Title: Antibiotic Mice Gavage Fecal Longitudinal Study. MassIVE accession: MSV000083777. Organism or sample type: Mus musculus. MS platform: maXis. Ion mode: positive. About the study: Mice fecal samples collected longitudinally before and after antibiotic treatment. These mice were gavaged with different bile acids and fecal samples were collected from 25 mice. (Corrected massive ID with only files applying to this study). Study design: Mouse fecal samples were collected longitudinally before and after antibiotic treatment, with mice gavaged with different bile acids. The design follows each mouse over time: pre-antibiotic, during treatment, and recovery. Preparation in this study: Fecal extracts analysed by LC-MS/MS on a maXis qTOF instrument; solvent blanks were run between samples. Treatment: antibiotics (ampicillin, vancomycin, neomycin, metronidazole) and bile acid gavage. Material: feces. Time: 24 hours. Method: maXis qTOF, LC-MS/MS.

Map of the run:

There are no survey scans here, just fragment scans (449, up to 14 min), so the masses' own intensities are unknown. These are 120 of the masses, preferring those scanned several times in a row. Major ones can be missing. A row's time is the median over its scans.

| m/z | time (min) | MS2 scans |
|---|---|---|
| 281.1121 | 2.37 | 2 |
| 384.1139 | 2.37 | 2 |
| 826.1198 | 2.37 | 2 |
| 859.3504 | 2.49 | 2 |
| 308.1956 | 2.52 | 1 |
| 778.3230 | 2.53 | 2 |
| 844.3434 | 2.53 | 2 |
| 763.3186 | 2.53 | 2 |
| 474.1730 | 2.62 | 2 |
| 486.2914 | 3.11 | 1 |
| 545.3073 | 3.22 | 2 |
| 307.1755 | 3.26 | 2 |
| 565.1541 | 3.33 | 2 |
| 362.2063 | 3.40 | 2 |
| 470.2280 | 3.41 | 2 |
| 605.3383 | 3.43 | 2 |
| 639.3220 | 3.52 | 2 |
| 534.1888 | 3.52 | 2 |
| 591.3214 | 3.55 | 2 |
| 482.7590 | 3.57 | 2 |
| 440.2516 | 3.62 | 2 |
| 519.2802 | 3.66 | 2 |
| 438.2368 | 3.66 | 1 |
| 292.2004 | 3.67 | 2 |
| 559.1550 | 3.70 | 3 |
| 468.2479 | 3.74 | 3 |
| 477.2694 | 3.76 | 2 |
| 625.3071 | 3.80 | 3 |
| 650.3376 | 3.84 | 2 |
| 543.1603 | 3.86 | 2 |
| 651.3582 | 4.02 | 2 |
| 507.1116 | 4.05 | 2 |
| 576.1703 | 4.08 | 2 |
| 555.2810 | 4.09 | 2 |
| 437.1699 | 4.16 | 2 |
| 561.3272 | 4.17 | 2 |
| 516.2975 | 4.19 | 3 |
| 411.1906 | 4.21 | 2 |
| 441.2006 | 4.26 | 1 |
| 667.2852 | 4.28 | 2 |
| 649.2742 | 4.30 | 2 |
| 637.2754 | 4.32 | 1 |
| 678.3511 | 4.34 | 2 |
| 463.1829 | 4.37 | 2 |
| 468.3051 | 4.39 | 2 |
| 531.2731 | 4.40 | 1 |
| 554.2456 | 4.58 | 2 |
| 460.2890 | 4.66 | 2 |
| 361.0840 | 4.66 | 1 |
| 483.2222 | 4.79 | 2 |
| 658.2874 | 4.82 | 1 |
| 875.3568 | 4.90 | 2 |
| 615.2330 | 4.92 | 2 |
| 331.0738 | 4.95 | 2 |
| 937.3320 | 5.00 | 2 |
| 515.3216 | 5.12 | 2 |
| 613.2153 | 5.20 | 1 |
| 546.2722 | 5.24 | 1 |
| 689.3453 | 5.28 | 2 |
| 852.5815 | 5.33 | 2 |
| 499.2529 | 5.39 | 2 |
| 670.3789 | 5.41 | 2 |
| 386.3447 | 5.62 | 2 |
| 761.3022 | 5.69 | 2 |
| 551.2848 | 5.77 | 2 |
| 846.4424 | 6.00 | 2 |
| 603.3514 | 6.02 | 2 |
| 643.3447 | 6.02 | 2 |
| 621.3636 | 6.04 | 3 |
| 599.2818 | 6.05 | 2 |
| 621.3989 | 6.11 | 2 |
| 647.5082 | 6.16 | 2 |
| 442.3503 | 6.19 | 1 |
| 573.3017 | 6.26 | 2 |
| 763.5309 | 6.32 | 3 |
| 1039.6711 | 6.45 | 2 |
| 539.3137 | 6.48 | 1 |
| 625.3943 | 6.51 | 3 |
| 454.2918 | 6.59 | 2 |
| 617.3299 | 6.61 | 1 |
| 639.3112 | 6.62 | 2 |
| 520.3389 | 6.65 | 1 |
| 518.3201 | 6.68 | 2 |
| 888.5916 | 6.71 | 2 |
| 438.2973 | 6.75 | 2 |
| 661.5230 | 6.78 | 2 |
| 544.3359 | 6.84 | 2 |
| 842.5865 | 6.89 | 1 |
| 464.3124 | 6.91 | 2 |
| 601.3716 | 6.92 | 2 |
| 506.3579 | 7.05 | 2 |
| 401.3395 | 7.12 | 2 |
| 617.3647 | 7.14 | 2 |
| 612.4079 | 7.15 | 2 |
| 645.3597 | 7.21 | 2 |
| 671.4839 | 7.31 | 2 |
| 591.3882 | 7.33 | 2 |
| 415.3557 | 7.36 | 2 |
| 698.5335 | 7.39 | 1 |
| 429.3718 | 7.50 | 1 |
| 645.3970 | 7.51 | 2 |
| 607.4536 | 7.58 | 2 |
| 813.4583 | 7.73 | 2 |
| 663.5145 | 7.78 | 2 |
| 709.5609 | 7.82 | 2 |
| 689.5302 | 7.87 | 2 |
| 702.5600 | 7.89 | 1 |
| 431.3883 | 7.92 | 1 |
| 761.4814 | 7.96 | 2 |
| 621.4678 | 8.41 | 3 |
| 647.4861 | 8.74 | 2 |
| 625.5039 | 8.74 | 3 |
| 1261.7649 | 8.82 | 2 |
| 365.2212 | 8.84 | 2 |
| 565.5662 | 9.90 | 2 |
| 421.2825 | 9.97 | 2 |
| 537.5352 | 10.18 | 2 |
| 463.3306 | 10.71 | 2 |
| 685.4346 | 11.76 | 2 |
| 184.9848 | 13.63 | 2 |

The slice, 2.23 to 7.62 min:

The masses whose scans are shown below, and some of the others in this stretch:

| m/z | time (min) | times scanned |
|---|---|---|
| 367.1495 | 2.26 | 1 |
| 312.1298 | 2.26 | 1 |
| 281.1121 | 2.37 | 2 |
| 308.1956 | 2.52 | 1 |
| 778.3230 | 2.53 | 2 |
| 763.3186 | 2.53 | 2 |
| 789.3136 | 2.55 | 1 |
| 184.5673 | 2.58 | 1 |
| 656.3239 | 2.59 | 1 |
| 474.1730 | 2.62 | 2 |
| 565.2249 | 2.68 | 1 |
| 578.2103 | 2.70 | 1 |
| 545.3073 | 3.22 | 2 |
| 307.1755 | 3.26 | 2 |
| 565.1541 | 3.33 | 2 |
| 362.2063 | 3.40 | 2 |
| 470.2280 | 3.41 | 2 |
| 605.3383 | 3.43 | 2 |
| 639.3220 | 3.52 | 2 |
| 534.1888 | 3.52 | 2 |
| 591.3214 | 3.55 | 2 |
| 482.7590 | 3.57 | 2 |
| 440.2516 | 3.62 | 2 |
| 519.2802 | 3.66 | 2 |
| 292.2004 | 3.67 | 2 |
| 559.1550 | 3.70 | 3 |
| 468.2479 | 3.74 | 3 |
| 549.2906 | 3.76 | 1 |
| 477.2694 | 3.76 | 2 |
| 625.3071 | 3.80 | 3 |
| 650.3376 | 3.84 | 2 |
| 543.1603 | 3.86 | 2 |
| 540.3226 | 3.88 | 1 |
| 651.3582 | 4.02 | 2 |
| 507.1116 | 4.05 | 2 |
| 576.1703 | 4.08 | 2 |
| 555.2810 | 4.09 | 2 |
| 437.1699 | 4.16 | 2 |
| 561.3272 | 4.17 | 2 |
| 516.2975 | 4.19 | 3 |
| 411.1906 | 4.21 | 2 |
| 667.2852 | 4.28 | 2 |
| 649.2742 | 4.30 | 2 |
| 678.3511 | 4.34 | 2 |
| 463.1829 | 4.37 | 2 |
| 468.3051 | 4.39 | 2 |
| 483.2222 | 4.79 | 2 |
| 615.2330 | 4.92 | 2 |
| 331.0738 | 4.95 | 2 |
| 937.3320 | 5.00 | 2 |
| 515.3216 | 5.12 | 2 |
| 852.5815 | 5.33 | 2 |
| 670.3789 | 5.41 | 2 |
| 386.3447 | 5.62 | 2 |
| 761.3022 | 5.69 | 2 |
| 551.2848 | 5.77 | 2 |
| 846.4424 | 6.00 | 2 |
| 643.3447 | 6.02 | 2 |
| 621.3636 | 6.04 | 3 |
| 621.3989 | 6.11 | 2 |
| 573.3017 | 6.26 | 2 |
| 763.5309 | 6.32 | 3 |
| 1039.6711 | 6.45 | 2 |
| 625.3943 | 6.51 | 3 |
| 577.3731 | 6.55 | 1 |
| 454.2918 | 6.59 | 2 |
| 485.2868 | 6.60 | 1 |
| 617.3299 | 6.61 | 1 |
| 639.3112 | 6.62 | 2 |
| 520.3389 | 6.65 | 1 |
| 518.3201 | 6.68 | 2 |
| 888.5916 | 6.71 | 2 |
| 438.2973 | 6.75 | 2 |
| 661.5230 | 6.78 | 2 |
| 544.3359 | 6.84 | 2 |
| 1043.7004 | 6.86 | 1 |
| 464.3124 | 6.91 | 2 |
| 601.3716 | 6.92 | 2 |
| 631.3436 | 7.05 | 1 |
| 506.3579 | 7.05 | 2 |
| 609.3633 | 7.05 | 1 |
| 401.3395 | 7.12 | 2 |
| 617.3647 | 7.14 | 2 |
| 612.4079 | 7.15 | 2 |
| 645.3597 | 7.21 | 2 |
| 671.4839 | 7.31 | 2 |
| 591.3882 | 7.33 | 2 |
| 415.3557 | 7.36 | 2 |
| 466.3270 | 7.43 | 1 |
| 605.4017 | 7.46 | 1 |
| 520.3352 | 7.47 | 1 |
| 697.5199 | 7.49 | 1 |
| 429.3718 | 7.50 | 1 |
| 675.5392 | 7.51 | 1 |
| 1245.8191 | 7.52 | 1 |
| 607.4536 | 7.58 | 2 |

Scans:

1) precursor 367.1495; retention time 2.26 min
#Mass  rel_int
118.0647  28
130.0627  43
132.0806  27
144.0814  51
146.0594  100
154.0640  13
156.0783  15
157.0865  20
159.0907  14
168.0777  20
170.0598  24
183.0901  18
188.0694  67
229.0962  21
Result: [M+H]+ of C17H22N2O7; probably 1-beta-D-Glucopyranosyl-L-tryptophan, NC(Cc1cn(C2OC(CO)C(O)C(O)C2O)c2ccccc12)C(=O)O or a near isomer. Estimated probability 0.81. Class: Nucleoside and nucleotide analogues.
Peak formulas, by exact mass:
  118.0647 = C8H8N+
  132.0806 = C9H10N+
  146.0594 = C9H8NO+
  154.0640 = C11H8N+
  159.0907 = C10H11N2+
  168.0777 = C9H12O3+•
  170.0598 = C11H8NO+
  183.0901 = C12H11N2+
  188.0694 = C11H10NO2+
  229.0962 = C13H13N2O2+
Candidates for C17H22N2O7 [M+H]+, with the chance of each:
  1-beta-D-Glucopyranosyl-L-tryptophan, NC(Cc1cn(C2OC(CO)C(O)C(O)C2O)c2ccccc12)C(=O)O, p=0.33
  Tryptophan 2-C-mannoside, NC(Cc1c(C2OC(CO)C(O)C(O)C2O)[nH]c2ccccc12)C(=O)O, p=0.25
  NC(Cc1c[nH]c2ccccc12)C(=O)OC1C(O)OC(CO)C(O)C1O, p=0.05
  O=C(O)C(Cc1c[nH]c2ccccc12)NC1OC(CO)C(O)C(O)C1O, p=0.03
  none of these, p=0.34

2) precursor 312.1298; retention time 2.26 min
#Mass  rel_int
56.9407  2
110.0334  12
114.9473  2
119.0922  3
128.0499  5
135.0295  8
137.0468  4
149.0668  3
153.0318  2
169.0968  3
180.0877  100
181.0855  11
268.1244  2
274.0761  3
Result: [M+H]+ of C12H17N5O5, probably N2,N2-Dimethylguanosine, CN(C)c1nc2c(ncn2C2OC(CO)C(O)C2O)c(=O)[nH]1. Estimated probability 0.86. Class: Purine nucleosides.
Peak formulas, by exact mass:
  110.0334 = C4H4N3O+
  128.0499 = C9H6N+
  135.0295 = C5H3N4O+
  180.0877 = C7H10N5O+
Candidates for C12H17N5O5 [M+H]+, with the chance of each:
  N2,N2-Dimethylguanosine, CN(C)c1nc2c(ncn2C2OC(CO)C(O)C2O)c(=O)[nH]1, p=0.86
  none of these, p=0.14

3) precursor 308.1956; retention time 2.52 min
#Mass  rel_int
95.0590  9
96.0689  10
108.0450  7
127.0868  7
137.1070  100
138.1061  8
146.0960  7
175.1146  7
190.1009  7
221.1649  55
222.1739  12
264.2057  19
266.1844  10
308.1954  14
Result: Likely formula C16H25N3O3 ([M+H]+, ion C16H26N3O3+). This scan alone may not settle the call. Estimated probability 0.84.
Peak formulas, by exact mass:
  95.0590 = C5H7N2+
  108.0450 = C6H6NO+
  127.0868 = C6H11N2O+
  137.1070 = C8H13N2+
  146.0960 = C10H12N+
  221.1649 = C13H21N2O+ (loss of C3H5NO2)
  264.2057 = C15H26N3O+ (loss of CO2)
  266.1844 = C14H24N3O2+ (loss of C2H2O)
  308.1954 = precursor

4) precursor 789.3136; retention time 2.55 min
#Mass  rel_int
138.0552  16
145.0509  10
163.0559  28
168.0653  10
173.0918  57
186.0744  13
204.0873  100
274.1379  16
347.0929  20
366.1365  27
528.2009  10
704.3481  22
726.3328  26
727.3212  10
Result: Small ions: 168.0653 C8H10NO3+, 138.0552 C7H8NO2+.

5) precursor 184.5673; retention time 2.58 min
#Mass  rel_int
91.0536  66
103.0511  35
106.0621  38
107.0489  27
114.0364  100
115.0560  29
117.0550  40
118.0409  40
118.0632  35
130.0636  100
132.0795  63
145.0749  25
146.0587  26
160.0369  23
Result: Not annotated.

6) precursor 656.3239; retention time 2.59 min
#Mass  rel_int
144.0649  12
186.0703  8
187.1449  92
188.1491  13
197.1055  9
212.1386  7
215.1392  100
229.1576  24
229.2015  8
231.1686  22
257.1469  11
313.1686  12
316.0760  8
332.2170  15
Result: Precursor loses C12H20O10 to 332.2170. Small ions: 144.0649 C6H10NO3+.

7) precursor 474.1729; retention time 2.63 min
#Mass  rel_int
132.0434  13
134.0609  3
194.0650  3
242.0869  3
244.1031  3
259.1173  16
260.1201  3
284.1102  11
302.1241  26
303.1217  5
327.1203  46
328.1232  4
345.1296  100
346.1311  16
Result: [M+H]+ of C20H23N7O7, probably Folinic acid, Nc1nc(=O)c2c([nH]1)NCC(CNc1ccc(C(=O)NC(CCC(=O)O)C(=O)O)cc1)N2C=O. Estimated probability 0.75. Class: Carboxylic acids and derivatives.
Peak formulas, by exact mass:
  132.0434 = C8H6NO+
  345.1296 = C15H17N6O4+
Candidates for C20H23N7O7 [M+H]+, with the chance of each:
  Folinic acid, Nc1nc(=O)c2c([nH]1)NCC(CNc1ccc(C(=O)NC(CCC(=O)O)C(=O)O)cc1)N2C=O, p=0.75
  CN1C(=O)c2nc(N)nc(=O)n2CC1CNc1ccc(C(=O)NC(CCC(=O)O)C(=O)O)cc1, p=0.05
  10-Formyltetrahydrofolate, Nc1nc2c(c(=O)[nH]1)NC(CN(C=O)c1ccc(C(=O)NC(CCC(=O)O)C(=O)O)cc1)CN2, p=0.03
  none of these, p=0.17

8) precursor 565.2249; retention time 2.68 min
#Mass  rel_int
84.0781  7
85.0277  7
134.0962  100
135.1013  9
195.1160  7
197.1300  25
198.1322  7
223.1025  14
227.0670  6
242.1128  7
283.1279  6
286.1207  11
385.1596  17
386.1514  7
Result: Precursor loses C6H12O6 to 385.1596. Small ions: 134.0962 C9H12N+, 85.0277 C4H5O2+.

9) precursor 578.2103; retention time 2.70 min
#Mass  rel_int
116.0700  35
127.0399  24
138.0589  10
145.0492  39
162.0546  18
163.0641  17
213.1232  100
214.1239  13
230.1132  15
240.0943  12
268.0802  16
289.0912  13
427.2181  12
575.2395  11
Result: Small ions: 116.0700 C5H10NO2+.

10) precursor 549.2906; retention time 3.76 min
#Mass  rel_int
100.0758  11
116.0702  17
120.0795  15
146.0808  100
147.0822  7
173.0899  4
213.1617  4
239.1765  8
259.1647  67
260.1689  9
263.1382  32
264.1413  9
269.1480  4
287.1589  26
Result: Ion formula probably C27H41N4O8+. Estimated probability 0.63.
Peak formulas, by exact mass:
  100.0758 = C5H10NO+
  116.0702 = C5H10NO2+
  120.0795 = C8H10N+
  146.0808 = C6H12NO3+
  259.1647 = C12H23N2O4+
  263.1382 = C14H19N2O3+
  287.1589 = C13H23N2O5+

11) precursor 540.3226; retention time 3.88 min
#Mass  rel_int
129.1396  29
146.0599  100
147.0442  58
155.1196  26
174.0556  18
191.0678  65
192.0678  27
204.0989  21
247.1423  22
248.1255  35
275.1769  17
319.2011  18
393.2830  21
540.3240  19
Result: Likely formula C30H42N4O5 ([M+H]+, ion C30H43N4O5+). The selected precursor is its M+1 isotope peak. Estimated probability 0.82.

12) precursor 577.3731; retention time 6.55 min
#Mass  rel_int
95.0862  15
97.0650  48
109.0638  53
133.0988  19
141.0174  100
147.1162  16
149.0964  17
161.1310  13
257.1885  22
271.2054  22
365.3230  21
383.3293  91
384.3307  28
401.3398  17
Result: Likely formula C33H52O8 ([M+H]+, ion C33H53O8+). Estimated probability 0.73.
Peak formulas, by exact mass:
  95.0862 = C7H11+
  97.0650 = C6H9O+
  109.0638 = C7H9O+
  141.0174 = C6H5O4+
  147.1162 = C11H15+
  149.0964 = C10H13O+
  161.1310 = C12H17+
  257.1885 = C18H25O+
  271.2054 = C19H27O+
  383.3293 = C27H43O+
  401.3398 = C27H45O2+
Candidates for C33H52O8 [M+H]+, with the chance of each:
  calcidiol 3-O-(beta-glucuronide), C=C1CCC(OC2OC(C(=O)O)C(O)C(O)C2O)CC1=CC=C1CCCC2(C)C1CCC2C(C)CCCC(C)(C)O, p=0.34
  1-Hydroxyvitamin D3 3-glucopyranoside, C=C1C(=CC=C2CCCC3(C)C2CCC3C(C)CCCC(C)C)CC(OC2OC(C(=O)O)C(O)C(O)C2O)CC1O, p=0.11
  none of these, p=0.55

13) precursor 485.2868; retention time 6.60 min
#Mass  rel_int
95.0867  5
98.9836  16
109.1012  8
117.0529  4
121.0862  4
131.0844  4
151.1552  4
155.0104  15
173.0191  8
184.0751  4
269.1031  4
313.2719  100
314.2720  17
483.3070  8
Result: Probably LPG 16:0, C22H45O9P, as [M+H]+. Estimated probability 0.86.
Peak formulas, by exact mass:
  98.9836 = H4O4P+
  109.1012 = C8H13+
  155.0104 = C3H8O5P+
  173.0191 = C3H10O6P+
  313.2719 = C19H37O3+

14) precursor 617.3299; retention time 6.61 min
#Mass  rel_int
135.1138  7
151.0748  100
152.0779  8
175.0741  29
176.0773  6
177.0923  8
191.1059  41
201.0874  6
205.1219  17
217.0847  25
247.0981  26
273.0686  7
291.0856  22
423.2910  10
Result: Ion formula probably C34H49O10+. Estimated probability 0.75.
Peak formulas, by exact mass:
  151.0748 = C9H11O2+
  175.0741 = C11H11O2+
  191.1059 = C12H15O2+
  205.1219 = C13H17O2+
  217.0847 = C13H13O3+
  291.0856 = C15H15O6+

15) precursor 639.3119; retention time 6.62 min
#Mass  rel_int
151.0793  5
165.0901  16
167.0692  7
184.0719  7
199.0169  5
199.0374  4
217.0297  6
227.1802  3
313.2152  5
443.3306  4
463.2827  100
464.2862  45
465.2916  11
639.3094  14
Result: Ion formula probably C34H48NaO10+. Estimated probability 0.60.
Peak formulas, by exact mass:
  165.0901 = C10H13O2+
  167.0692 = C9H11O3+
  217.0297 = C6H10NaO7+
  313.2152 = C21H29O2+
  639.3094 = precursor

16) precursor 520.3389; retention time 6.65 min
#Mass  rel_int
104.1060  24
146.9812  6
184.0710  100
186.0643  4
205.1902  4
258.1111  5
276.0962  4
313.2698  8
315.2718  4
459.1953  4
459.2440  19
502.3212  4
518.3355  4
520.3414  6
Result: A weak lead: LPC 18:2, C26H50NO7P, [M+H]+. Estimated probability 0.52.
Peak formulas, by exact mass:
  104.1060 = C5H14NO+
  258.1111 = C15H16NO3+

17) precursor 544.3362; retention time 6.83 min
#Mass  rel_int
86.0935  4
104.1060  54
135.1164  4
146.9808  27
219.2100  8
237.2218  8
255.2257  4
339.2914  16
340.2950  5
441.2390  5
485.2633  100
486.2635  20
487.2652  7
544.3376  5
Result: [M+Na]+ of C26H52NO7P. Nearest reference: LPC 18:1; the fit is partial.
Peak formulas, by exact mass:
  104.1060 = C5H14NO+
  135.1164 = C10H15+
  146.9808 = C2H5NaO4P+
  339.2914 = C24H37N+•
  485.2633 = C23H43NaO7P+ (loss of C3H9N)
  544.3376 = precursor

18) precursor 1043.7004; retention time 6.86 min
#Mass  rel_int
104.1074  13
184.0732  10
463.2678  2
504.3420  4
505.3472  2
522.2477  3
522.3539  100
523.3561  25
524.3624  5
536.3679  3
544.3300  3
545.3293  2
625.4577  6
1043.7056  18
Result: Elutes with scan 17, and together they fit one molecule, C26H52NO7P, as [M+Na]+ there and [2M+H]+ here. The ion is then C52H105N2O14P2+.

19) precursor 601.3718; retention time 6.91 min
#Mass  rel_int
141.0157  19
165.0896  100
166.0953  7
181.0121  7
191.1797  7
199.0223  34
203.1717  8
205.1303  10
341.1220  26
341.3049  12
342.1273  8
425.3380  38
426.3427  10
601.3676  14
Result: Ion formula probably C35H53O8+. Estimated probability 0.68.
Peak formulas, by exact mass:
  165.0896 = C10H13O2+
  181.0121 = C8H5O5+
  191.1797 = C14H23+
  199.0223 = C8H7O6+
  341.1220 = C16H21O8+
  341.3049 = C21H41O3+
  425.3380 = C29H45O2+
  601.3676 = precursor

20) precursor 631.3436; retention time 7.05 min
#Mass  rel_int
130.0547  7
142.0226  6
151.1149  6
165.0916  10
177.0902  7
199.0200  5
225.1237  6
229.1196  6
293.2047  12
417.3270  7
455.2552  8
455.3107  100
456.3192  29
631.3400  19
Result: Ion formula probably C33H52NaO10+. This scan alone may not settle the call. Estimated probability 0.81.
Peak formulas, by exact mass:
  177.0902 = C11H13O2+
  199.0200 = C6H8NaO6+
  225.1237 = C14H18NaO+
  229.1196 = C13H18NaO2+
  455.3107 = C27H44NaO4+
  631.3400 = precursor

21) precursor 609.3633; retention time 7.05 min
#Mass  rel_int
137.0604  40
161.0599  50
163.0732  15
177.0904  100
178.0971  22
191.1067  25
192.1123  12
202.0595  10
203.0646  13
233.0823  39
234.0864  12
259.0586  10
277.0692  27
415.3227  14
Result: Composition C33H53O10+; not identified further. This scan alone may not settle the call. Estimated probability 0.92.
Peak formulas, by exact mass:
  161.0599 = C10H9O2+
  177.0904 = C11H13O2+
  178.0971 = C11H14O2+•
  191.1067 = C12H15O2+
  259.0586 = C14H11O5+
  277.0692 = C14H13O6+

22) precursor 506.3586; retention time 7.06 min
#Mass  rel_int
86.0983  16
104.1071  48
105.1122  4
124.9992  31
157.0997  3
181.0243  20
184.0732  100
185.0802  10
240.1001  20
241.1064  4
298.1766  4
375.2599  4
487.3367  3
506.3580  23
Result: A weak lead: LPC O-18:2, C26H52NO6P, [M+H]+. Estimated probability 0.50.
Peak formulas, by exact mass:
  104.1071 = C5H14NO+
  124.9992 = C2H6O4P+
  181.0243 = C5H10O5P+
  184.0732 = C5H15NO4P+
  506.3580 = precursor

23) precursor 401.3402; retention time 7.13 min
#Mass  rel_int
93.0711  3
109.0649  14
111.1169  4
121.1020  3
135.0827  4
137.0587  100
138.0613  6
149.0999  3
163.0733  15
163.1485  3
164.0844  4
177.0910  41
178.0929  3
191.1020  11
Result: Ion formula probably C27H45O2+. This scan alone may not settle the call. Estimated probability 0.83.
Peak formulas, by exact mass:
  109.0649 = C7H9O+
  137.0587 = C8H9O2+
  177.0910 = C11H13O2+
Candidates for C27H44O2 [M+H]+, with the chance of each:
  2,8-dimethyl-2-(4,8,12-trimethyltridecyl)chromen-6-ol, Cc1cc(O)cc2c1OC(C)(CCCC(C)CCCC(C)CCCC(C)C)C=C2, p=0.11
  CC(=CCCC1(C)CCc2cc(O)cc(C)c2O1)CCCC(C)CCCC(C)C, p=0.04
  CC(=CCCC(C)CCCC1(C)CCc2cc(O)cc(C)c2O1)CCCC(C)C, p=0.03
  CC(C)=CCCC(C)CCCC(C)CCCC1(C)CCc2cc(O)cc(C)c2O1, p=0.03
  none of these, p=0.79

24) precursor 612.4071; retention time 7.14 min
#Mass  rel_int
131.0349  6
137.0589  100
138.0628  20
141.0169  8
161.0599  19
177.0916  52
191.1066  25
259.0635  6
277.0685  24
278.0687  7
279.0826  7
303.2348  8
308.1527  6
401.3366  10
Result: Likely formula C33H54O9 ([M+NH4]+, ion C33H58NO9+). Estimated probability 0.86.
Peak formulas, by exact mass:
  137.0589 = C8H9O2+
  141.0169 = C6H5O4+
  161.0599 = C10H9O2+
  191.1066 = C12H15O2+
  277.0685 = C14H13O6+

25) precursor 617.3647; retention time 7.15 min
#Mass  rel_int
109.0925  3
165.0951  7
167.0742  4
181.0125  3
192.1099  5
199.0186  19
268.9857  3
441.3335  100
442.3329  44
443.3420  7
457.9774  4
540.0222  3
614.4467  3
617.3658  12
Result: Appears at about the same time as scan 24, and the two masses fit one molecule, C33H54O9, as [M+NH4]+ there and [M+Na]+ here. That would make the ion C33H54NaO9+.

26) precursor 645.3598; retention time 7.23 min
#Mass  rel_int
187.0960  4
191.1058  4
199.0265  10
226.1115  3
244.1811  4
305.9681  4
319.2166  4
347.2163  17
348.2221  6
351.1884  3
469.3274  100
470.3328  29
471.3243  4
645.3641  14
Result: Likely formula C34H54O10 ([M+Na]+, ion C34H54NaO10+). This scan alone may not settle the call. Estimated probability 0.83.
Peak formulas, by exact mass:
  191.1058 = C12H15O2+
  347.2163 = C19H32NaO4+
  469.3274 = C28H46NaO4+
  645.3641 = precursor

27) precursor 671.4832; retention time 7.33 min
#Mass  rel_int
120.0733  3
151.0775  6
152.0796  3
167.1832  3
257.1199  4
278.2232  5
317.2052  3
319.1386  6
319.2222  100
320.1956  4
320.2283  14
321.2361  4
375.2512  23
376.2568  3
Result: Ion formula probably C39H68NaO7+.
Peak formulas, by exact mass:
  319.2222 = C18H32NaO3+

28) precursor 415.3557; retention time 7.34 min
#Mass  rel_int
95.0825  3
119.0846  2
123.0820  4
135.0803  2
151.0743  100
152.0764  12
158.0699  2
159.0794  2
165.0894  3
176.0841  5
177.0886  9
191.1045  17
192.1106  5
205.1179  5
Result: Ranked ion formulas (unconfirmed): C28H47O2+ 0.74. Under C28H47O2+: fragment formulas: 191.1045 C12H15O2+, 151.0743 C9H11O2+.

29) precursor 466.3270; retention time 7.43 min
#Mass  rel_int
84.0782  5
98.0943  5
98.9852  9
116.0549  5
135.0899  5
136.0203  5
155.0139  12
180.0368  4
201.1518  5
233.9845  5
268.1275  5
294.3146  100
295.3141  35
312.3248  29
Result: A weak lead: LPE O-18:1, C23H48NO6P, [M+H]+. This scan alone may not settle the call. Estimated probability 0.67.
Peak formulas, by exact mass:
  294.3146 = C20H40N+
  312.3248 = C20H42NO+

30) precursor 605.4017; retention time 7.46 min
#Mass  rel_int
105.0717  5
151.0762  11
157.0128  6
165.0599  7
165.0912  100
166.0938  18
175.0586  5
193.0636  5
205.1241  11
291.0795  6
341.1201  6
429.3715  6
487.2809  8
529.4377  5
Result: Ion formula probably C35H57O8+. Estimated probability 0.76.
Peak formulas, by exact mass:
  157.0128 = C6H5O5+
  165.0912 = C10H13O2+
  175.0586 = C7H11O5+
  193.0636 = C14H9O+
  341.1201 = C16H21O8+
  429.3715 = C29H49O2+

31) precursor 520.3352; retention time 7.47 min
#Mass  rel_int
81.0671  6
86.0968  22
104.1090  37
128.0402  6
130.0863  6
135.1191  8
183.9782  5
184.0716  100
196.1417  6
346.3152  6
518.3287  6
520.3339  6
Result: Ion formula probably C26H51NO7P+. This scan alone may not settle the call. Estimated probability 0.79.
Peak formulas, by exact mass:
  86.0968 = C5H12N+
  130.0863 = C6H12NO2+
  184.0716 = C5H15NO4P+

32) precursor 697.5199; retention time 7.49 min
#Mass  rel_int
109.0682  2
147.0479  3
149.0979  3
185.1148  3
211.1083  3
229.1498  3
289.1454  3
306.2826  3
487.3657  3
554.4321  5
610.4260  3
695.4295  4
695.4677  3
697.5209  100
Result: Ion formula probably C37H75N2NaO6P+. This ion alone may not settle the call.

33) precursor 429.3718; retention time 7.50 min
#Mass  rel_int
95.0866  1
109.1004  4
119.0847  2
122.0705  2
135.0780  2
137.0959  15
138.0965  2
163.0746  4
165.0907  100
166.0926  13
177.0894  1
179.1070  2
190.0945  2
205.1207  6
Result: Likely formula C29H48O2 ([M+H]+, ion C29H49O2+). Estimated probability 0.84. Class: Prenol lipids.
Peak formulas, by exact mass:
  109.1004 = C8H13+
  137.0959 = C9H13O+
  163.0746 = C10H11O2+
  165.0907 = C10H13O2+
  205.1207 = C13H17O2+
Candidates for C29H48O2 [M+H]+, with the chance of each:
  Cc1c(C)c2c(c(C)c1O)CCC(C)(C=CCC(C)CCCC(C)CCCC(C)C)O2, p=0.19
  Cc1c(C)c2c(c(C)c1O)CCC(C)(CCCC(C)CCCC(C)CCC1CC1C)O2, p=0.05
  C=C(C)C(CCC(C)CCCC(C)C)CCC1(C)CCc2c(C)c(O)c(C)c(C)c2O1, p=0.04
  CCCCCCCCCCCCCC=CCC1(C)CCc2c(C)c(O)c(C)c(C)c2O1, p=0.03
  none of these, p=0.69

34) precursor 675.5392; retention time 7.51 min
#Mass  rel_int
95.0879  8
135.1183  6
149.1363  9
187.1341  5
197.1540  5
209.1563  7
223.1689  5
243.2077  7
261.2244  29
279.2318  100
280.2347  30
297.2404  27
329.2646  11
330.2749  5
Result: A weak lead: PE-Cer 35:1;O2, C37H75N2O6P, [M+H]+. This scan alone may not settle the call. Estimated probability 0.69.
Peak formulas, by exact mass:
  197.1540 = C12H21O2+
  223.1689 = C14H23O2+
  279.2318 = C18H31O2+
  297.2404 = C18H33O3+

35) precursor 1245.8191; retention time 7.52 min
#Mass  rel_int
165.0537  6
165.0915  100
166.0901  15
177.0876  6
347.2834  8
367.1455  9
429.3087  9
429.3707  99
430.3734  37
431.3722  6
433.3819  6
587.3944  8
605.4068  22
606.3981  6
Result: Ion formula probably C70H117O18+.

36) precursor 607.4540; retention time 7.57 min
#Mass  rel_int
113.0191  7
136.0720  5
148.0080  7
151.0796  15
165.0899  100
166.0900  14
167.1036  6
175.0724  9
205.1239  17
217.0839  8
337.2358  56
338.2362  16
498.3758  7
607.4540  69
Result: Ion formula probably C34H64NaO7+. This scan alone may not settle the call. Estimated probability 0.78.
Peak formulas, by exact mass:
  165.0899 = C10H13O2+
  167.1036 = C8H16NaO2+
  175.0724 = C9H12NaO2+
  607.4540 = precursor

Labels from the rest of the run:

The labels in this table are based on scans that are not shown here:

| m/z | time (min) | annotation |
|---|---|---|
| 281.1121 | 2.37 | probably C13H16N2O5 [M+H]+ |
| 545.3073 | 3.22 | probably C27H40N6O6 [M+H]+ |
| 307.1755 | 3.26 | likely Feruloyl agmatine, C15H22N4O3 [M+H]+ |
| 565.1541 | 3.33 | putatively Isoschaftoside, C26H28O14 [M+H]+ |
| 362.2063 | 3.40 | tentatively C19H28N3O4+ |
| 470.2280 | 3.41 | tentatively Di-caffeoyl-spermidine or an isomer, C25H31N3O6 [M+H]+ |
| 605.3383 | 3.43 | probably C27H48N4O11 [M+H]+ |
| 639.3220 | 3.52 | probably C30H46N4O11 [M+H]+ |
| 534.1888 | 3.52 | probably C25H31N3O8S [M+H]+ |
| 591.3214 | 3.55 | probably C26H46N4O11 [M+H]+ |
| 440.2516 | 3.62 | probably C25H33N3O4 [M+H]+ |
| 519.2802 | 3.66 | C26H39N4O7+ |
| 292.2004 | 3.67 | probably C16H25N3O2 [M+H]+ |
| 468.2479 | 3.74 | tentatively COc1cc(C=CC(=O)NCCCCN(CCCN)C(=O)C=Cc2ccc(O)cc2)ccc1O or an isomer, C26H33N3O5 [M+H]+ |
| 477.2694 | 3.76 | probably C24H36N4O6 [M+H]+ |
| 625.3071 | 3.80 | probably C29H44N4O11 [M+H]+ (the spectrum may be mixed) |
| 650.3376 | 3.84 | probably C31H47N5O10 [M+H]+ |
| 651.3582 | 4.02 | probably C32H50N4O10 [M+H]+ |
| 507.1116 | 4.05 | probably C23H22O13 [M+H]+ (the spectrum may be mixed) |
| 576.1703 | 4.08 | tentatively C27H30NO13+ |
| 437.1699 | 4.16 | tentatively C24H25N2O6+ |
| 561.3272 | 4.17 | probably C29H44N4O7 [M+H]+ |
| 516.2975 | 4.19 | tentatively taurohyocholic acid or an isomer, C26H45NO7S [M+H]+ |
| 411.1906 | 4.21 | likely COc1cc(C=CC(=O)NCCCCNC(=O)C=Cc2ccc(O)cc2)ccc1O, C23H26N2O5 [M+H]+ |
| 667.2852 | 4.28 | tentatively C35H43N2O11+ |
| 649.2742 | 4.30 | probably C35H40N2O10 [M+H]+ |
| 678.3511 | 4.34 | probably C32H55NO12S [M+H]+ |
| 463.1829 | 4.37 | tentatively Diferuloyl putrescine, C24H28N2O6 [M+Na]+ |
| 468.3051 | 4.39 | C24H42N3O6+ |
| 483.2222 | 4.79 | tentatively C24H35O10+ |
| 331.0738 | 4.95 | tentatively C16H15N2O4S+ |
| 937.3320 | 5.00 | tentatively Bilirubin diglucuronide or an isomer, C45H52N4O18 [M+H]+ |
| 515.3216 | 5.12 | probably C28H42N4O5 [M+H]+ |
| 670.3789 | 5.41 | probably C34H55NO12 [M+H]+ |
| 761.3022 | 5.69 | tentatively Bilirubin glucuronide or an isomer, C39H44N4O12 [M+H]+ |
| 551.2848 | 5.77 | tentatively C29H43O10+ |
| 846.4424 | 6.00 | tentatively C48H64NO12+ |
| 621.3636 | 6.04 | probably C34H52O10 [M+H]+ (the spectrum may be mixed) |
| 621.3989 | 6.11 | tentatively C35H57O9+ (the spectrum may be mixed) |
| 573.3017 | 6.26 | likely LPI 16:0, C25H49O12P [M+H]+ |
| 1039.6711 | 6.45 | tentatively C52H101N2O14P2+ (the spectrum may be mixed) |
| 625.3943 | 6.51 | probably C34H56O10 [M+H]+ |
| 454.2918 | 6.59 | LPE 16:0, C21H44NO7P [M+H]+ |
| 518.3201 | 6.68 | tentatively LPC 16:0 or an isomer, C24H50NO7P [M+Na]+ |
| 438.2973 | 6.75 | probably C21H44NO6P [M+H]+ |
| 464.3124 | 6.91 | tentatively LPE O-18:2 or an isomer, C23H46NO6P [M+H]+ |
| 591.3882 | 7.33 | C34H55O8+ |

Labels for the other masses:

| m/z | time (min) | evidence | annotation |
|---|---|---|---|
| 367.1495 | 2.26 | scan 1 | likely 1-beta-D-Glucopyranosyl-L-tryptophan or an isomer, C17H22N2O7 [M+H]+ |
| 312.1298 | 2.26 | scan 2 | likely N2,N2-Dimethylguanosine, C12H17N5O5 [M+H]+ |
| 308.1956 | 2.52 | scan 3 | probably C16H25N3O3 [M+H]+ |
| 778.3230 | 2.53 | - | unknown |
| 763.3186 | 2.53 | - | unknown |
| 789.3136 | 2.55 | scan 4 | unknown |
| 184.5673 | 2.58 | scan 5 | unknown |
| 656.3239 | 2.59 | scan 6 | unknown |
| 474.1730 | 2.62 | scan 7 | likely Folinic acid, C20H23N7O7 [M+H]+ |
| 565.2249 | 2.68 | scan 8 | unknown |
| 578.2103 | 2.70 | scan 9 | unknown |
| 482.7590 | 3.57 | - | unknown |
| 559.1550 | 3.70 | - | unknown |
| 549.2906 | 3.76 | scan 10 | tentatively C27H41N4O8+ |
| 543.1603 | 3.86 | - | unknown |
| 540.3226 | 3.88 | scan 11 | perhaps an isotope peak of C30H43N4O5+ |
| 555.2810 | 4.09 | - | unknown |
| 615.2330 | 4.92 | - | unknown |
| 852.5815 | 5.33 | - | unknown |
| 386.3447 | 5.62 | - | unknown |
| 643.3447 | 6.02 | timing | probably [M+Na]+ of the molecule that gives 621.3636 (C34H52O10) |
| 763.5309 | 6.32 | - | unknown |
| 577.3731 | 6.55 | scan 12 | probably C33H52O8 [M+H]+ |
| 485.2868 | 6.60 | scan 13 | likely LPG 16:0, C22H45O9P [M+H]+ |
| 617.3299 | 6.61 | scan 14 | tentatively C34H49O10+ |
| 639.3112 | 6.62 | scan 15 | tentatively C34H48NaO10+ |
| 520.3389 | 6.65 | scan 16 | tentatively LPC 18:2, C26H50NO7P [M+H]+ |
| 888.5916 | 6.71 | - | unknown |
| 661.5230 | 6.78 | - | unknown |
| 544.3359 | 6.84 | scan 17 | tentatively LPC 18:1 or an isomer, C26H52NO7P [M+Na]+ |
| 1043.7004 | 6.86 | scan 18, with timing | probably [2M+H]+ of the molecule that gives 544.3359 (tentatively LPC 18:1 or an isomer) |
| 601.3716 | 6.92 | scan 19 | tentatively C35H53O8+ |
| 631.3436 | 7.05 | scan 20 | tentatively C33H52NaO10+ |
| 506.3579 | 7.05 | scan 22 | tentatively LPC O-18:2, C26H52NO6P [M+H]+ |
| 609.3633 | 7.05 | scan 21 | probably C33H53O10+ |
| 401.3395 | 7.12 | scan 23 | tentatively C27H45O2+ |
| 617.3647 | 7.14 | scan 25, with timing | probably [M+Na]+ of the molecule that gives 612.4079 (C33H54O9) |
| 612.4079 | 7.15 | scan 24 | probably C33H54O9 [M+NH4]+ |
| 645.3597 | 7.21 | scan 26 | probably C34H54O10 [M+Na]+ |
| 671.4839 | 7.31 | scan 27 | tentatively C39H68NaO7+ |
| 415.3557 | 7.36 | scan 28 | unknown |
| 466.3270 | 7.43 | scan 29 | tentatively LPE O-18:1, C23H48NO6P [M+H]+ |
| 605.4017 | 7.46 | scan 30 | tentatively C35H57O8+ |
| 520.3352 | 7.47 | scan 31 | tentatively C26H51NO7P+ |
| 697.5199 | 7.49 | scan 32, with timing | probably [M+Na]+ of the molecule that gives 675.5392 (tentatively PE-Cer 35:1;O2) |
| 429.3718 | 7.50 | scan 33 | probably C29H48O2 [M+H]+ |
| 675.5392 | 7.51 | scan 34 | tentatively PE-Cer 35:1;O2, C37H75N2O6P [M+H]+ |
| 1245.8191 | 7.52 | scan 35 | tentatively C70H117O18+ |
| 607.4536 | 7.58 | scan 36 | tentatively C34H64NaO7+ |

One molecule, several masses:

- At 6.04 min, 2 masses probably come from one molecule, C34H52O10: 621.3636 [M+H]+ and 643.3447 [M+Na]+.
- At 6.84 min, 2 masses probably come from one molecule, tentatively LPC 18:1 or an isomer (C26H52NO7P): 544.3359 [M+Na]+ and 1043.7004 [2M+H]+.
- At 7.15 min, 2 masses probably come from one molecule, C33H54O9: 612.4079 [M+NH4]+ and 617.3647 [M+Na]+.
- At 7.51 min, 2 masses probably come from one molecule, tentatively PE-Cer 35:1;O2 (C37H75N2O6P): 675.5392 [M+H]+ and 697.5199 [M+Na]+.